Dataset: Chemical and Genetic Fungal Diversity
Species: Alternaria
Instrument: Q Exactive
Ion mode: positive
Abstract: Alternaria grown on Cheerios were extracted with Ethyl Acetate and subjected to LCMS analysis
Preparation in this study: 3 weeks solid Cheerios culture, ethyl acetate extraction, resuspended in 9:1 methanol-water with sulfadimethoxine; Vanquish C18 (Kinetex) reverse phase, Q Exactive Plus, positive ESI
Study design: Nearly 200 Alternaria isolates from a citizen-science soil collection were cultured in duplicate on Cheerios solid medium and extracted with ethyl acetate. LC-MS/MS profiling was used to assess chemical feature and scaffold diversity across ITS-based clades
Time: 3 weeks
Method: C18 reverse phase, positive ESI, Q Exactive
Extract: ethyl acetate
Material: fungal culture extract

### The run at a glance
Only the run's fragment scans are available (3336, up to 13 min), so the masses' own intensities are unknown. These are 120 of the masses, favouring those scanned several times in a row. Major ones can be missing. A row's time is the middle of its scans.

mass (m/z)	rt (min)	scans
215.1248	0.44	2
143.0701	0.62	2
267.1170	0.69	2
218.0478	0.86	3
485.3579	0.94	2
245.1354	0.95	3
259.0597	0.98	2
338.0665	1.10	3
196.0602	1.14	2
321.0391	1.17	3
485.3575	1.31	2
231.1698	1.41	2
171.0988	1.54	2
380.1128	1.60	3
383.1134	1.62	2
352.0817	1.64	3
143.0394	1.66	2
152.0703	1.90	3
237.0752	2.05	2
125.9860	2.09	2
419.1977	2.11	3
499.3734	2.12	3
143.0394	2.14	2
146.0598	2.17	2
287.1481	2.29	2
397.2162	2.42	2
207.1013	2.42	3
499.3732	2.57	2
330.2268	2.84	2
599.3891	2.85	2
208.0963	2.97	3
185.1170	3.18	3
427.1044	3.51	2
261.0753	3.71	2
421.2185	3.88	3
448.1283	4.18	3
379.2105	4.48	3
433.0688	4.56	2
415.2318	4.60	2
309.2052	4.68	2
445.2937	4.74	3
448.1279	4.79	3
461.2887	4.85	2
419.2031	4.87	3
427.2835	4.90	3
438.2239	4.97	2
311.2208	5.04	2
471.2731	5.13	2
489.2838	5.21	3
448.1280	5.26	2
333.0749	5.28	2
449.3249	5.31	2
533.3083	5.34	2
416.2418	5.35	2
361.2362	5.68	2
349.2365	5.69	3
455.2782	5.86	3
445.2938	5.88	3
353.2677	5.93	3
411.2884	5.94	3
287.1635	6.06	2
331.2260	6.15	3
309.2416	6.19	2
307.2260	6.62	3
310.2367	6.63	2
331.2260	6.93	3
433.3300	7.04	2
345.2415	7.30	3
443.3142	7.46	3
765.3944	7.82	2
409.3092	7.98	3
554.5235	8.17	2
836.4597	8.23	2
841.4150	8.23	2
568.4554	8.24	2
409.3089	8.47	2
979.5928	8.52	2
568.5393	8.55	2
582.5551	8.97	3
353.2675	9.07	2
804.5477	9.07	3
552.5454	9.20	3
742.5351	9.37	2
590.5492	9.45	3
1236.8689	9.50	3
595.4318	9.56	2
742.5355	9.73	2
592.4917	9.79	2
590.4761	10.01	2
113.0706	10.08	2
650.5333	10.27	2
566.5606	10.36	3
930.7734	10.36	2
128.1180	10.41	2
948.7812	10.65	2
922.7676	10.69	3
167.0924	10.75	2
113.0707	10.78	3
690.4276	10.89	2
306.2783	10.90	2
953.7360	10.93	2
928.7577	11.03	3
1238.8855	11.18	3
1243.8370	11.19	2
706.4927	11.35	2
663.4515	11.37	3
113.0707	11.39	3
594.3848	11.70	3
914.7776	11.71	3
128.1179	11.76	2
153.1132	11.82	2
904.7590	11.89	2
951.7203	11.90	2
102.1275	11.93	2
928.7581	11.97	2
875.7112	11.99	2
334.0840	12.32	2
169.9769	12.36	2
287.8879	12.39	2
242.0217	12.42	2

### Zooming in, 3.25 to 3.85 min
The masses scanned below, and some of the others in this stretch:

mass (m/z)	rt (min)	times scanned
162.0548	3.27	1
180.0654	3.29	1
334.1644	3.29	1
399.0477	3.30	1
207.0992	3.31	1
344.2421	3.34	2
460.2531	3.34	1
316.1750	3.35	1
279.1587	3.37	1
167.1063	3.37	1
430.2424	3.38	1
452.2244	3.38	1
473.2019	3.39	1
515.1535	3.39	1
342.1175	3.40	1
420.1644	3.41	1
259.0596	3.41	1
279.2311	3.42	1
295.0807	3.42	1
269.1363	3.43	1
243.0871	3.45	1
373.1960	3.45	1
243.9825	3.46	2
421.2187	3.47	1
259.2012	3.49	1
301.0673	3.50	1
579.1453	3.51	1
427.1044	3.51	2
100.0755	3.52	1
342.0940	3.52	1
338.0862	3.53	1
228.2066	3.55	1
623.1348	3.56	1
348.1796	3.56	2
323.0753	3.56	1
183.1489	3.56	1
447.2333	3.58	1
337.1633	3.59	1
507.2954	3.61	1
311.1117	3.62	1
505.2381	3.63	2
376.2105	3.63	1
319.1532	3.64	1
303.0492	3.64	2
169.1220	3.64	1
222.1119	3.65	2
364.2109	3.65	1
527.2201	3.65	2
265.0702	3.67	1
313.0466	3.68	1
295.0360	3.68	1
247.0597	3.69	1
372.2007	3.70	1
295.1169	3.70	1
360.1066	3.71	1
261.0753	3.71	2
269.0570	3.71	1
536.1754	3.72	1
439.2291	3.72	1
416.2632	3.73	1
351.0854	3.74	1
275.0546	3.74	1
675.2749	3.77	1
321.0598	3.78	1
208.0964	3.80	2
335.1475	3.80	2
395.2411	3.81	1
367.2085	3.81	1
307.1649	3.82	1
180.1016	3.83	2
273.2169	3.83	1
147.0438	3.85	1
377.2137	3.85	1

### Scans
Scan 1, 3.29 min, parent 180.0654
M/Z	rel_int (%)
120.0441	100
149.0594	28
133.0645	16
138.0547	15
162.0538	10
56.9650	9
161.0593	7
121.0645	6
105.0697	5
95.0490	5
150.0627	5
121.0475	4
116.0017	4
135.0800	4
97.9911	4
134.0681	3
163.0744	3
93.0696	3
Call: Ion C9H10NO3+, likely [M+H]+ of C9H9NO3; structure open.
Peak assignments:
162.0538 C9H8NO2+ (loss of H2O)
138.0547 C7H8NO2+ (loss of C2H2O)
121.0645 C8H9O+ (loss of CHNO2)
120.0441 C7H6NO+ (loss of C2H4O2)
105.0697 C8H9+ (loss of CHNO3)
95.0490 C6H7O+ (loss of C3H3NO2)
Ranked candidates for C9H9NO3 [M+H]+:
N-Acetylanthranilic acid, CC(=O)Nc1ccccc1C(=O)O: 0.52
1-(3-hydroxy-3H-2,1-benzoxazol-1-yl)ethanone, CC(=O)N1OC(O)c2ccccc21: 0.07
none of these: 0.41

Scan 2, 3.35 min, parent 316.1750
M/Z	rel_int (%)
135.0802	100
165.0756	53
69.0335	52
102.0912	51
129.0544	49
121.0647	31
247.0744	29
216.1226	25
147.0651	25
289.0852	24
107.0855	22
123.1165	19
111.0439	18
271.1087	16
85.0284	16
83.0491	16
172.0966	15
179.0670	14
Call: The ion is C15H26NO6+.
Peak assignments:
216.1226 C10H18NO4+
172.0966 C8H14NO3+
165.0756 C6H13O5+
147.0651 C6H11O4+
135.0802 C9H11O+
129.0544 C6H9O3+
123.1165 C9H15+
121.0647 C8H9O+
111.0439 C6H7O2+
107.0855 C8H11+
85.0284 C4H5O2+
83.0491 C5H7O+
69.0335 C4H5O+

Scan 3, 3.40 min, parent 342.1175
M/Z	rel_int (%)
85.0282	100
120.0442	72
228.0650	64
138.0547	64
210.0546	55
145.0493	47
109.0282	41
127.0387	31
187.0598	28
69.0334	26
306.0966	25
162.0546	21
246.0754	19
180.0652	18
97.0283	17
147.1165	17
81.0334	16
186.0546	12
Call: The ion is C15H20NO8+. Likely class: Benzene and substituted derivatives.
Peak assignments:
306.0966 C15H16NO6+ (loss of 2 H2O)
246.0754 C13H12NO4+
228.0650 C13H10NO3+
210.0546 C13H8NO2+
187.0598 C8H11O5+
186.0546 C11H8NO2+
180.0652 C9H10NO3+
162.0546 C9H8NO2+
147.1165 C11H15+
145.0493 C6H9O4+
138.0547 C7H8NO2+
127.0387 C6H7O3+
120.0442 C7H6NO+
109.0282 C6H5O2+
97.0283 C5H5O2+
85.0282 C4H5O2+
81.0334 C5H5O+
69.0334 C4H5O+

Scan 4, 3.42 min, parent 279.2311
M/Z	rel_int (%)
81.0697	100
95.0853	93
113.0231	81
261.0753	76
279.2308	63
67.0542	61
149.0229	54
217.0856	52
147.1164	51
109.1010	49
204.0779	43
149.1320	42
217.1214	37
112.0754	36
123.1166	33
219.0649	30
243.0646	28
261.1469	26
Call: Fragments with one fitting formula: 149.1320 C11H17+, 147.1164 C11H15+, 123.1166 C9H15+, 109.1010 C8H13+, 95.0853 C7H11+, 81.0697 C6H9+, 67.0542 C5H7+.

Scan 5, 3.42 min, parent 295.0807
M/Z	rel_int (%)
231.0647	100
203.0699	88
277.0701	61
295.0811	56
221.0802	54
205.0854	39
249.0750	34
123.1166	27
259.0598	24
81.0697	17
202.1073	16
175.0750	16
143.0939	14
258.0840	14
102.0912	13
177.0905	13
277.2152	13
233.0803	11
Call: The ion is C14H15O7+.
Peak assignments:
295.0811 C14H15O7+ (precursor)
277.0701 C14H13O6+ (loss of H2O)
259.0598 C14H11O5+ (loss of 2 H2O)
249.0750 C13H13O5+ (loss of CH2O2)
233.0803 C13H13O4+ (loss of CH2O3)
231.0647 C13H11O4+ (loss of CH2O2 + H2O)
221.0802 C12H13O4+ (loss of C2H2O3)
205.0854 C12H13O3+ (loss of C2H2O4)
203.0699 C12H11O3+ (loss of C2H4O4)
177.0905 C11H13O2+
175.0750 C11H11O2+
81.0697 C6H9+

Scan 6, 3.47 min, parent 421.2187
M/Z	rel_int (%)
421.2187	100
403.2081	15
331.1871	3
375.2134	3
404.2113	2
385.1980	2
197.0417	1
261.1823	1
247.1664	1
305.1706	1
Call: Ion C21H34NaO7+, likely [M+Na]+ of C21H34O7; structure open.
Peak assignments:
421.2187 C21H34NaO7+ (precursor)
403.2081 C21H32NaO6+ (loss of H2O)
375.2134 C20H32NaO5+ (loss of CH2O2)
331.1871 C18H28NaO4+ (loss of C3H6O3)
261.1823 C15H26NaO2+
247.1664 C14H24NaO2+
197.0417 C7H10NaO5+

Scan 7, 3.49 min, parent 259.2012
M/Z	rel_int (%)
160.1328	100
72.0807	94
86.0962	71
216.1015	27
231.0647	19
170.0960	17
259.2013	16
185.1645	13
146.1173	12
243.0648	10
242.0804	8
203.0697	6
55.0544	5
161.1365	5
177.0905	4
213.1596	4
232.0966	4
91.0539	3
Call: Ion C13H27N2O3+, likely [M+H]+ of C13H26N2O3; structure open.
Peak assignments:
259.2013 C13H27N2O3+ (precursor)
185.1645 C10H21N2O+ (loss of C3H6O2)
160.1328 C8H18NO2+ (loss of C5H9NO)
146.1173 C7H16NO2+
86.0962 C5H12N+
72.0807 C4H10N+
55.0544 C4H7+
Ranked candidates for C13H26N2O3 [M+H]+:
CCOC(=O)C(NC(=O)C(N)C(C)C)C(C)CC (in silico): 0.13
none of these: 0.87

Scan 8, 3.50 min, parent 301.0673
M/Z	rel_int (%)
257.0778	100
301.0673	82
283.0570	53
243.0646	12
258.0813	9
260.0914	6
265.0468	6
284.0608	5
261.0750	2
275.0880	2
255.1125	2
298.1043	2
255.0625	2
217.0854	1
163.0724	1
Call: Ion C14H14NaO6+, likely [M+Na]+ of C14H14O6; structure open.
Peak assignments:
301.0673 C14H14NaO6+ (precursor)
283.0570 C14H12NaO5+ (loss of H2O)
257.0778 C13H14NaO4+ (loss of CO2)
243.0646 C14H11O4+
Ranked candidates for C14H14O6 [M+Na]+:
Alternarienonic acid, COc1cc(O)c(C(=O)O)c(C2=C(C)CC(O)C2=O)c1: 0.12
COc1cc(O)c2c(c1)C(C(=O)O)=C(C)CC(O)C2=O: 0.03
none of these: 0.85

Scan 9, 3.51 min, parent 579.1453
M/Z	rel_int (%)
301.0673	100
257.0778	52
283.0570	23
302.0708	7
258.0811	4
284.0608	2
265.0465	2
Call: Elutes with scan 8, and the two masses fit one molecule, C14H14O6, as [M+Na]+ there and [2M+Na]+ here. So this ion is probably C28H28NaO12+.
Peak assignments:
301.0673 C14H14NaO6+
283.0570 C14H12NaO5+
257.0778 C13H14NaO4+

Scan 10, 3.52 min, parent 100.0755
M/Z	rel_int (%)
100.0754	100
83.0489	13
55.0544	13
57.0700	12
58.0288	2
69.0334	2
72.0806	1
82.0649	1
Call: The ion is C5H10NO+.
Peak assignments:
100.0754 C5H10NO+ (precursor)
83.0489 C5H7O+ (loss of NH3)
82.0649 C5H8N+ (loss of H2O)
72.0806 C4H10N+ (loss of CO)
69.0334 C4H5O+ (loss of CH5N)
58.0288 C2H4NO+ (loss of C3H6)
57.0700 C4H9+ (loss of HNCO)
55.0544 C4H7+ (loss of CH3NO)

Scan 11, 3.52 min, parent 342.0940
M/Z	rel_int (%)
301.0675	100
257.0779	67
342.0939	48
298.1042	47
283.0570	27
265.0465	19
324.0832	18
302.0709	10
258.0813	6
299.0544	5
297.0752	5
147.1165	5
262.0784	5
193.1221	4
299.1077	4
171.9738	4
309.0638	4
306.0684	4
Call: Ion formula probably C16H17NNaO6+. Another ion of the same compound would help confirm this.
Peak assignments:
342.0939 C16H17NNaO6+ (precursor)
324.0832 C16H15NNaO5+ (loss of H2O)
301.0675 C14H14NaO6+ (loss of C2H3N)
298.1042 C15H17NNaO4+ (loss of CO2)
283.0570 C14H12NaO5+ (loss of C2H5NO)
265.0465 C14H10NaO4+ (loss of C2H7NO2)
257.0779 C13H14NaO4+ (loss of C3H3NO2)
147.1165 C11H15+

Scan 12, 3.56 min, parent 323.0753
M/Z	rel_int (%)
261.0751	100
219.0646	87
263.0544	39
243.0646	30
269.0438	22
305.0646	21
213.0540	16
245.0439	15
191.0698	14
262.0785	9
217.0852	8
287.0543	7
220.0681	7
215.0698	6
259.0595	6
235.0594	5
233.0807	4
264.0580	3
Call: The ion is C15H15O8+.
Peak assignments:
305.0646 C15H13O7+ (loss of H2O)
287.0543 C15H11O6+ (loss of 2 H2O)
269.0438 C15H9O5+ (loss of 3 H2O)
263.0544 C13H11O6+ (loss of C2H4O2)
261.0751 C14H13O5+ (loss of CH2O3)
259.0595 C14H11O5+ (loss of CH2O2 + H2O)
245.0439 C13H9O5+ (loss of C2H6O3)
243.0646 C14H11O4+ (loss of CH4O4)
235.0594 C12H11O5+ (loss of C3H4O3)
233.0807 C13H13O4+ (loss of C2H2O4)
219.0646 C12H11O4+
217.0852 C13H13O3+
215.0698 C13H11O3+
213.0540 C13H9O3+
191.0698 C11H11O3+

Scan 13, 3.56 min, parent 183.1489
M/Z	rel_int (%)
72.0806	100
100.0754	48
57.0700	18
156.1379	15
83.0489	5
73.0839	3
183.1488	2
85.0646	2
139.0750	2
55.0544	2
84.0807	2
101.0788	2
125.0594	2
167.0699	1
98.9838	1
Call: The ion is C10H19N2O+.
Peak assignments:
183.1488 C10H19N2O+ (precursor)
156.1379 C9H18NO+ (loss of HCN)
100.0754 C5H10NO+ (loss of C5H9N)
83.0489 C5H7O+
72.0806 C4H10N+
57.0700 C4H9+

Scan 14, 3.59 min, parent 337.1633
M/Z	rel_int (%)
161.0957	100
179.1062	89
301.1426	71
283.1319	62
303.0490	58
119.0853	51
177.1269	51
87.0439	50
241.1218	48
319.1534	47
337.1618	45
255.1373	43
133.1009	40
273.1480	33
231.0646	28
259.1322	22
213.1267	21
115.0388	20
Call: Ion C18H25O6+, likely [M+H]+ of C18H24O6; structure open.
Peak assignments:
337.1618 C18H25O6+ (precursor)
319.1534 C18H23O5+ (loss of H2O)
301.1426 C18H21O4+ (loss of 2 H2O)
283.1319 C18H19O3+ (loss of 3 H2O)
273.1480 C17H21O3+ (loss of CH2O2 + H2O)
259.1322 C16H19O3+ (loss of C2H6O3)
255.1373 C17H19O2+
241.1218 C16H17O2+
213.1267 C15H17O+
179.1062 C11H15O2+
177.1269 C12H17O+
161.0957 C11H13O+
133.1009 C10H13+
119.0853 C9H11+
115.0388 C5H7O3+
87.0439 C4H7O2+

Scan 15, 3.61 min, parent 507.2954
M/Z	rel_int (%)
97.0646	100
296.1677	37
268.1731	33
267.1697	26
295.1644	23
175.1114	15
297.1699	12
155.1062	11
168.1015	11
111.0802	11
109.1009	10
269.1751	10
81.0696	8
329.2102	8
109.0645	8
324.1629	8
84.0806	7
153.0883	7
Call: Ion formula probably C28H43O8+. This scan alone may not settle the call.

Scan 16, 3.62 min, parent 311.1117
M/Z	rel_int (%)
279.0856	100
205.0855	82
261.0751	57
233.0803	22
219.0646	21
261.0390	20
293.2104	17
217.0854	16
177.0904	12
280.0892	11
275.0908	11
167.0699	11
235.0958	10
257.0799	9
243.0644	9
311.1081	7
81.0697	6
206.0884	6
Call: Ion C15H19O7+, likely [M+H]+ of C15H18O7; structure open.
Peak assignments:
279.0856 C14H15O6+ (loss of CH4O)
275.0908 C15H15O5+ (loss of 2 H2O)
261.0751 C14H13O5+
257.0799 C15H13O4+ (loss of 3 H2O)
243.0644 C14H11O4+
235.0958 C13H15O4+ (loss of C2H4O3)
233.0803 C13H13O4+ (loss of C2H6O3)
219.0646 C12H11O4+ (loss of C3H8O3)
217.0854 C13H13O3+ (loss of C2H6O4)
205.0855 C12H13O3+
177.0904 C11H13O2+
167.0699 C9H11O3+
81.0697 C6H9+

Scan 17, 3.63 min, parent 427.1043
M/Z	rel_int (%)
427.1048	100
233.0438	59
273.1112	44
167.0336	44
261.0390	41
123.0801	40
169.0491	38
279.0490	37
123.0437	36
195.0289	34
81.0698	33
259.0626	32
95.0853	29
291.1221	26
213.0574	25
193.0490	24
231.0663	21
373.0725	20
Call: Ion C19H23O9S+, likely [M+H]+ of C19H22O9S; structure open.
Peak assignments:
427.1048 C19H23O9S+ (precursor)
373.0725 C19H17O6S+ (loss of 3 H2O)
291.1221 C16H19O5+
279.0490 C13H11O7+
273.1112 C16H17O4+
261.0390 C13H9O6+
259.0626 C11H15O5S+
233.0438 C12H9O5+
213.0574 C10H13O3S+
195.0289 C9H7O5+
193.0490 C10H9O4+
169.0491 C8H9O4+
167.0336 C8H7O4+
123.0801 C8H11O+
123.0437 C7H7O2+
95.0853 C7H11+
81.0698 C6H9+
Ranked candidates for C19H22O9S [M+H]+:
Cyclosulfoxicurvularin, CC1CCCC2C(C(=O)c3c(O)cc(O)cc3CC(=O)O1)C(O)(C(=O)O)C[S+]2[O-]: 0.20
none of these: 0.80

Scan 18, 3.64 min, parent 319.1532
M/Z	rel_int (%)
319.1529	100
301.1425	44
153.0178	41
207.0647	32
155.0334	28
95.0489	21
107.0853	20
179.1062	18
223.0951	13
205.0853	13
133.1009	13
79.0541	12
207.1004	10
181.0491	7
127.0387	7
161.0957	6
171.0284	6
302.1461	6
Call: The ion is C18H23O5+.
Peak assignments:
319.1529 C18H23O5+ (precursor)
301.1425 C18H21O4+ (loss of H2O)
223.0951 C12H15O4+ (loss of C6H8O)
207.1004 C12H15O3+
207.0647 C11H11O4+
205.0853 C12H13O3+
181.0491 C9H9O4+
179.1062 C11H15O2+
171.0284 C7H7O5+
161.0957 C11H13O+
155.0334 C7H7O4+
153.0178 C7H5O4+
133.1009 C10H13+
127.0387 C6H7O3+
107.0853 C8H11+
95.0489 C6H7O+
79.0541 C6H7+

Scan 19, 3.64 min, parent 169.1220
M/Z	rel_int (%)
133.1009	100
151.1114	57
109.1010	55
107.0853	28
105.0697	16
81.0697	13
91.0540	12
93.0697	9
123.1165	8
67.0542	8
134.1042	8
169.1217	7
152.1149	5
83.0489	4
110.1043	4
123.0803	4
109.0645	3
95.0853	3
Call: The ion is C10H17O2+. Likely class: Lactones.
Peak assignments:
169.1217 C10H17O2+ (precursor)
151.1114 C10H15O+ (loss of H2O)
133.1009 C10H13+ (loss of 2 H2O)
123.1165 C9H15+ (loss of CH2O2)
109.1010 C8H13+ (loss of C2H4O2)
107.0853 C8H11+ (loss of C2H6O2)
105.0697 C8H9+
93.0697 C7H9+ (loss of C3H8O2)
91.0540 C7H7+
81.0697 C6H9+ (loss of C4H8O2)
67.0542 C5H7+

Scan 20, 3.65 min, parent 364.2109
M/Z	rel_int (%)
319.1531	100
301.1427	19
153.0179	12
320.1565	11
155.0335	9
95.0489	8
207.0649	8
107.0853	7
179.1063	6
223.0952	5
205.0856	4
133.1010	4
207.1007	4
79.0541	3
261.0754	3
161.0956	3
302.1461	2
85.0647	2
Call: The ion is C20H30NO5+.
Peak assignments:
319.1531 C18H23O5+ (loss of C2H7N)
301.1427 C18H21O4+
223.0952 C12H15O4+
207.0649 C11H11O4+
205.0856 C12H13O3+
179.1063 C11H15O2+
155.0335 C7H7O4+
153.0179 C7H5O4+
133.1010 C10H13+
107.0853 C8H11+
95.0489 C6H7O+

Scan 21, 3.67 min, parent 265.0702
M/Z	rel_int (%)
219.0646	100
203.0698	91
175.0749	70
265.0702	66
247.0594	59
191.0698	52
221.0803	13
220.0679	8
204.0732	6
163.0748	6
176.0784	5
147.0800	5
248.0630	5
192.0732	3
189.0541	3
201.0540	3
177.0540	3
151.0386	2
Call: Ion C13H13O6+, likely [M+H]+ of C13H12O6; structure open.
Peak assignments:
265.0702 C13H13O6+ (precursor)
247.0594 C13H11O5+ (loss of H2O)
221.0803 C12H13O4+ (loss of CO2)
219.0646 C12H11O4+ (loss of CH2O2)
203.0698 C12H11O3+ (loss of CH2O3)
191.0698 C11H11O3+ (loss of C2H2O3)
175.0749 C11H11O2+ (loss of C2H2O4)
163.0748 C10H11O2+
147.0800 C10H11O+
Ranked candidates for C13H12O6 [M+H]+:
COc1cc(O)c2c(c1)C1OC(=O)CC1(C)OC2=O: 0.26
none of these: 0.74

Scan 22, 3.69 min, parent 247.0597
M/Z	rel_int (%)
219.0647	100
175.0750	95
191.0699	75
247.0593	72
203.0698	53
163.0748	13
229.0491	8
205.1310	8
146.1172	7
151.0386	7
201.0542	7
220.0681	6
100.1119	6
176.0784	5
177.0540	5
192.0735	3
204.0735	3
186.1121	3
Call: Appears at about the same time as scan 21, and the two masses fit one molecule, C13H12O6, as [M+H]+ there and [M+H-H2O]+ here. So this ion is probably C13H11O5+.
Peak assignments:
247.0593 C13H11O5+ (precursor)
229.0491 C13H9O4+ (loss of H2O)
219.0647 C12H11O4+ (loss of CO)
203.0698 C12H11O3+ (loss of CO2)
201.0542 C12H9O3+ (loss of CH2O2)
191.0699 C11H11O3+ (loss of C2O2)
177.0540 C10H9O3+ (loss of C3H2O2)
175.0750 C11H11O2+ (loss of C2O3)
163.0748 C10H11O2+ (loss of C3O3)
151.0386 C8H7O3+ (loss of C5H4O2)

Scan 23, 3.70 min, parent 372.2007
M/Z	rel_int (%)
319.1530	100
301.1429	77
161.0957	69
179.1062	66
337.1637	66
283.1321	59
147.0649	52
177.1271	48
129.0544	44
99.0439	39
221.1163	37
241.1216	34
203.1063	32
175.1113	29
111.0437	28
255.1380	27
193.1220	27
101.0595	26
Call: The ion is C18H30NO7+.
Peak assignments:
337.1637 C18H25O6+ (loss of H2O + NH3)
319.1530 C18H23O5+ (loss of 2 H2O + NH3)
301.1429 C18H21O4+
283.1321 C18H19O3+
255.1380 C17H19O2+
241.1216 C16H17O2+
221.1163 C13H17O3+
203.1063 C13H15O2+
193.1220 C12H17O2+
179.1062 C11H15O2+
177.1271 C12H17O+
175.1113 C12H15O+
161.0957 C11H13O+
147.0649 C6H11O4+
129.0544 C6H9O3+
111.0437 C6H7O2+
101.0595 C5H9O2+
99.0439 C5H7O2+

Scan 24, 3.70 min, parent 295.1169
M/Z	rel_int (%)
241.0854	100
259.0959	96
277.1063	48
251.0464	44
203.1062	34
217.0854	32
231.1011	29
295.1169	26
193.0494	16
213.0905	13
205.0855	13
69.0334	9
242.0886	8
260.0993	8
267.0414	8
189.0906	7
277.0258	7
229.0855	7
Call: Ion C15H19O6+, likely [M+H]+ of C15H18O6; structure open.
Peak assignments:
295.1169 C15H19O6+ (precursor)
277.1063 C15H17O5+ (loss of H2O)
259.0959 C15H15O4+ (loss of 2 H2O)
241.0854 C15H13O3+ (loss of 3 H2O)
231.1011 C14H15O3+ (loss of CH2O2 + H2O)
229.0855 C14H13O3+
217.0854 C13H13O3+ (loss of C2H6O3)
213.0905 C14H13O2+
205.0855 C12H13O3+ (loss of C3H6O3)
203.1062 C13H15O2+ (loss of C2H4O4)
193.0494 C10H9O4+
189.0906 C12H13O2+
69.0334 C4H5O+
Ranked candidates for C15H18O6 [M+H]+:
COc1cc(O)c2c(c1)C1CC(O)C(O)CC1(C)OC2=O: 0.29
Scytalol A, COc1cc(O)c2c(c1)C(O)C1CC(C)(O)OCC1C2=O: 0.03
none of these: 0.68

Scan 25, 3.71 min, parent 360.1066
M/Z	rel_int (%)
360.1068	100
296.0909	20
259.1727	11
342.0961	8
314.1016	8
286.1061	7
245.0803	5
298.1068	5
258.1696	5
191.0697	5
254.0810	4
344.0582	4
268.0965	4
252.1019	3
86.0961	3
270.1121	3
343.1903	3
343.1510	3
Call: Ion C18H18NO7+, likely [M+H]+ of C18H17NO7; structure open.
Peak assignments:
360.1068 C18H18NO7+ (precursor)
342.0961 C18H16NO6+ (loss of H2O)
314.1016 C17H16NO5+ (loss of CH2O2)
298.1068 C17H16NO4+ (loss of CH2O3)
296.0909 C17H14NO4+ (loss of CH2O2 + H2O)
286.1061 C16H16NO4+ (loss of C2H2O3)
270.1121 C16H16NO3+ (loss of C2H2O4)
268.0965 C16H14NO3+ (loss of C2H4O4)
254.0810 C15H12NO3+
252.1019 C16H14NO2+
245.0803 C14H13O4+
191.0697 C11H11O3+

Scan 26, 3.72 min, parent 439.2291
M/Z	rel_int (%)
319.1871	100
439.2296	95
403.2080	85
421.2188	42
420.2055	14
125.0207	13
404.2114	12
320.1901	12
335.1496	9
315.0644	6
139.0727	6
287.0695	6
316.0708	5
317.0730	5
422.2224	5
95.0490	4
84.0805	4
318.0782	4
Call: Ion C21H36NaO8+, likely [M+Na]+ of C21H36O8; structure open.
Peak assignments:
439.2296 C21H36NaO8+ (precursor)
421.2188 C21H34NaO7+ (loss of H2O)
319.1871 C17H28NaO4+
139.0727 C6H12NaO2+
125.0207 C4H6NaO3+
95.0490 C6H7O+
Ranked candidates for C21H36O8 [M+Na]+:
CC1CC2(CO2)C(O)C(C)C(O)C(C)C(=O)OC(C(C)O)C(C)C(O)C(C)C1=O: 0.12
CCC1OC(=O)C(C)C(O)C(C)C(=O)C(C)(O)CC(C)C(=O)C(C)C(O)C1(C)O (in silico): 0.04
none of these: 0.84

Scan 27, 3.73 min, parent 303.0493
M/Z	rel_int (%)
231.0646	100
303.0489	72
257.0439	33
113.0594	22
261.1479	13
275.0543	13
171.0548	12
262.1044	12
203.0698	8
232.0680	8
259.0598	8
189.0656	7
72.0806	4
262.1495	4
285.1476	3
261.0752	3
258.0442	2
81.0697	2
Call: The ion is C15H11O7+.
Peak assignments:
303.0489 C15H11O7+ (precursor)
275.0543 C14H11O6+ (loss of CO)
259.0598 C14H11O5+ (loss of CO2)
257.0439 C14H9O5+ (loss of CH2O2)
231.0646 C13H11O4+ (loss of C2O3)
203.0698 C12H11O3+ (loss of C3O4)

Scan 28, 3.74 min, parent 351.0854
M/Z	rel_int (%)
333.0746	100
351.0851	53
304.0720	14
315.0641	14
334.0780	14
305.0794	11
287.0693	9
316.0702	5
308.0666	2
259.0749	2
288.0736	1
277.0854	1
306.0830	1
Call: The ion is C20H15O6+.
Peak assignments:
351.0851 C20H15O6+ (precursor)
333.0746 C20H13O5+ (loss of H2O)
315.0641 C20H11O4+ (loss of 2 H2O)
305.0794 C19H13O4+ (loss of CH2O2)
304.0720 C19H12O4+•
287.0693 C19H11O3+ (loss of CH2O2 + H2O)

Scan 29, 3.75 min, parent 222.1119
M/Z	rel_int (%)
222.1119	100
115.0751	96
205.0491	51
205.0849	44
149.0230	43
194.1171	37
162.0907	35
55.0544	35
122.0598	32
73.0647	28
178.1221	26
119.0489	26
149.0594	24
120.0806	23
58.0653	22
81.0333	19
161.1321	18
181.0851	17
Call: The ion is C12H16NO3+.
Peak assignments:
222.1119 C12H16NO3+ (precursor)
205.0849 C12H13O3+ (loss of NH3)
194.1171 C11H16NO2+ (loss of CO)
181.0851 C10H13O3+ (loss of C2H3N)
178.1221 C11H16NO+ (loss of CO2)
162.0907 C10H12NO+ (loss of C2H4O2)
149.0594 C9H9O2+ (loss of C3H7NO)
149.0230 C8H5O3+ (loss of C4H11N)
122.0598 C7H8NO+
120.0806 C8H10N+
119.0489 C8H7O+
115.0751 C6H11O2+
81.0333 C5H5O+
73.0647 C4H9O+
58.0653 C3H8N+
55.0544 C4H7+

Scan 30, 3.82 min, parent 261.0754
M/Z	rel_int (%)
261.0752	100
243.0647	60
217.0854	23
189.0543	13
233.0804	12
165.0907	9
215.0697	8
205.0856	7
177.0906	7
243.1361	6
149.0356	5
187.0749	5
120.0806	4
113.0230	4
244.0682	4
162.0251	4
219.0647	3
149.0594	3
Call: The ion is C14H13O5+.
Peak assignments:
261.0752 C14H13O5+ (precursor)
243.0647 C14H11O4+ (loss of H2O)
233.0804 C13H13O4+ (loss of CO)
219.0647 C12H11O4+ (loss of C2H2O)
217.0854 C13H13O3+ (loss of CO2)
215.0697 C13H11O3+ (loss of CH2O2)
205.0856 C12H13O3+ (loss of C2O2)
189.0543 C11H9O3+ (loss of C3H4O2)
187.0749 C12H11O2+ (loss of C2H2O3)
177.0906 C11H13O2+ (loss of C3O3)
149.0594 C9H9O2+
113.0230 C5H5O3+

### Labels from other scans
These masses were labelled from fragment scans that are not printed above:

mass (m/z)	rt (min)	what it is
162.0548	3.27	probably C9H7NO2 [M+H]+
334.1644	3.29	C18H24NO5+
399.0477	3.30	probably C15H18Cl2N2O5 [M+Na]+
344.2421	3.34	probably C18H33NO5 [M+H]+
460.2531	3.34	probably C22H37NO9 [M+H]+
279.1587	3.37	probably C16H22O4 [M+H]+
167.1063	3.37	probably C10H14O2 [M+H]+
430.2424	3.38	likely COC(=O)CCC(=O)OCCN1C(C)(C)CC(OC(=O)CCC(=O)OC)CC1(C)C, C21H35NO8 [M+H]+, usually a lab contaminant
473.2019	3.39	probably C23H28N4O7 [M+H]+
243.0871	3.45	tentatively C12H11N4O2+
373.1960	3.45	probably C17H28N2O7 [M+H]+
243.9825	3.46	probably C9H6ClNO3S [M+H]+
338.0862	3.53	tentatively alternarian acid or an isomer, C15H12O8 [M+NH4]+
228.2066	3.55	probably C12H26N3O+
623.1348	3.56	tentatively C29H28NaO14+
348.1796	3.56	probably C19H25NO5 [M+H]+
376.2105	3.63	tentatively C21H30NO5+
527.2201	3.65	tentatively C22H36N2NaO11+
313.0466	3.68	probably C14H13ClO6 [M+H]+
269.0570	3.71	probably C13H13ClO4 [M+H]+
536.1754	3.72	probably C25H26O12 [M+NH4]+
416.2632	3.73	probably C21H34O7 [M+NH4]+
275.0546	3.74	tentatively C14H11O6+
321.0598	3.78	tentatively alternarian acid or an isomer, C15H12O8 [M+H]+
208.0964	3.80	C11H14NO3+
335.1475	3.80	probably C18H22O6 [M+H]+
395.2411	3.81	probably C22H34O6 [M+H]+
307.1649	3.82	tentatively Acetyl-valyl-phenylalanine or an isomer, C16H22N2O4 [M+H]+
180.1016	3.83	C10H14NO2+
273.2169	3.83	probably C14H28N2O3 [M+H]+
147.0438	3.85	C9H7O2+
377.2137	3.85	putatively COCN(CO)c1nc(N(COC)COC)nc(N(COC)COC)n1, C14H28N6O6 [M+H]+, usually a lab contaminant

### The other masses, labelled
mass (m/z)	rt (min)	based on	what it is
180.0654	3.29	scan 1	probably C9H9NO3 [M+H]+
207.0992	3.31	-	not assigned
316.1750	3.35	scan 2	C15H26NO6+
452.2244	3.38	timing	probably [M+Na]+ of the molecule that gives 430.2424 (C21H35NO8), usually a lab contaminant
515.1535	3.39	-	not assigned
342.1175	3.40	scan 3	C15H20NO8+
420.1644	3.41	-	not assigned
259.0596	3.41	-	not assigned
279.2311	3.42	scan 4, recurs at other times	not assigned (perhaps background, or a peak's tail)
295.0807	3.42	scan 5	C14H15O7+
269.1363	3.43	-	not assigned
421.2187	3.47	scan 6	probably C21H34O7 [M+Na]+
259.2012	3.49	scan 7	probably C13H26N2O3 [M+H]+
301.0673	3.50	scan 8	probably C14H14O6 [M+Na]+
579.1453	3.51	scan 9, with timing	probably [2M+Na]+ of the molecule that gives 301.0673 (C14H14O6)
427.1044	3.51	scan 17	probably C19H22O9S [M+H]+
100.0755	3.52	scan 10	C5H10NO+
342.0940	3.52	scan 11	tentatively C16H17NNaO6+
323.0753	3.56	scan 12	C15H15O8+
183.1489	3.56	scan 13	C10H19N2O+
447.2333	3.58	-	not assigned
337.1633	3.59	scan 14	probably C18H24O6 [M+H]+
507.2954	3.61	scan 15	tentatively C28H43O8+
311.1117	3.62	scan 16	probably C15H18O7 [M+H]+
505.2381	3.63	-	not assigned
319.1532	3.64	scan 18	C18H23O5+
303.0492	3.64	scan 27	C15H11O7+
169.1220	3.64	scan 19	C10H17O2+
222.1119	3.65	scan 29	C12H16NO3+
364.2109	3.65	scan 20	C20H30NO5+
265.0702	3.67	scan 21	probably C13H12O6 [M+H]+
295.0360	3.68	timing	probably [M+H-H2O]+ of the molecule that gives 313.0466 (C14H13ClO6)
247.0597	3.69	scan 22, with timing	probably [M+H-H2O]+ of the molecule that gives 265.0702 (C13H12O6)
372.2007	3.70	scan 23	C18H30NO7+
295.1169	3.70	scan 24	probably C15H18O6 [M+H]+
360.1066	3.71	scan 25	probably C18H17NO7 [M+H]+
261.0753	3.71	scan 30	C14H13O5+
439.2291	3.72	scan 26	probably C21H36O8 [M+Na]+
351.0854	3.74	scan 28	C20H15O6+
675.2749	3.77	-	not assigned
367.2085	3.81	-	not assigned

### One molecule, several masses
- At 3.38 min, 2 masses probably come from one molecule, likely COC(=O)CCC(=O)OCCN1C(C)(C)CC(OC(=O)CCC(=O)OC)CC1(C)C (C21H35NO8), usually a lab contaminant: 430.2424 [M+H]+ and 452.2244 [M+Na]+.
- At 3.50 min, 2 masses probably come from one molecule, C14H14O6: 301.0673 [M+Na]+ and 579.1453 [2M+Na]+.
- At 3.67 min, 2 masses probably come from one molecule, C13H12O6: 265.0702 [M+H]+ and 247.0597 [M+H-H2O]+.
- At 3.68 min, 2 masses probably come from one molecule, C14H13ClO6: 313.0466 [M+H]+ and 295.0360 [M+H-H2O]+.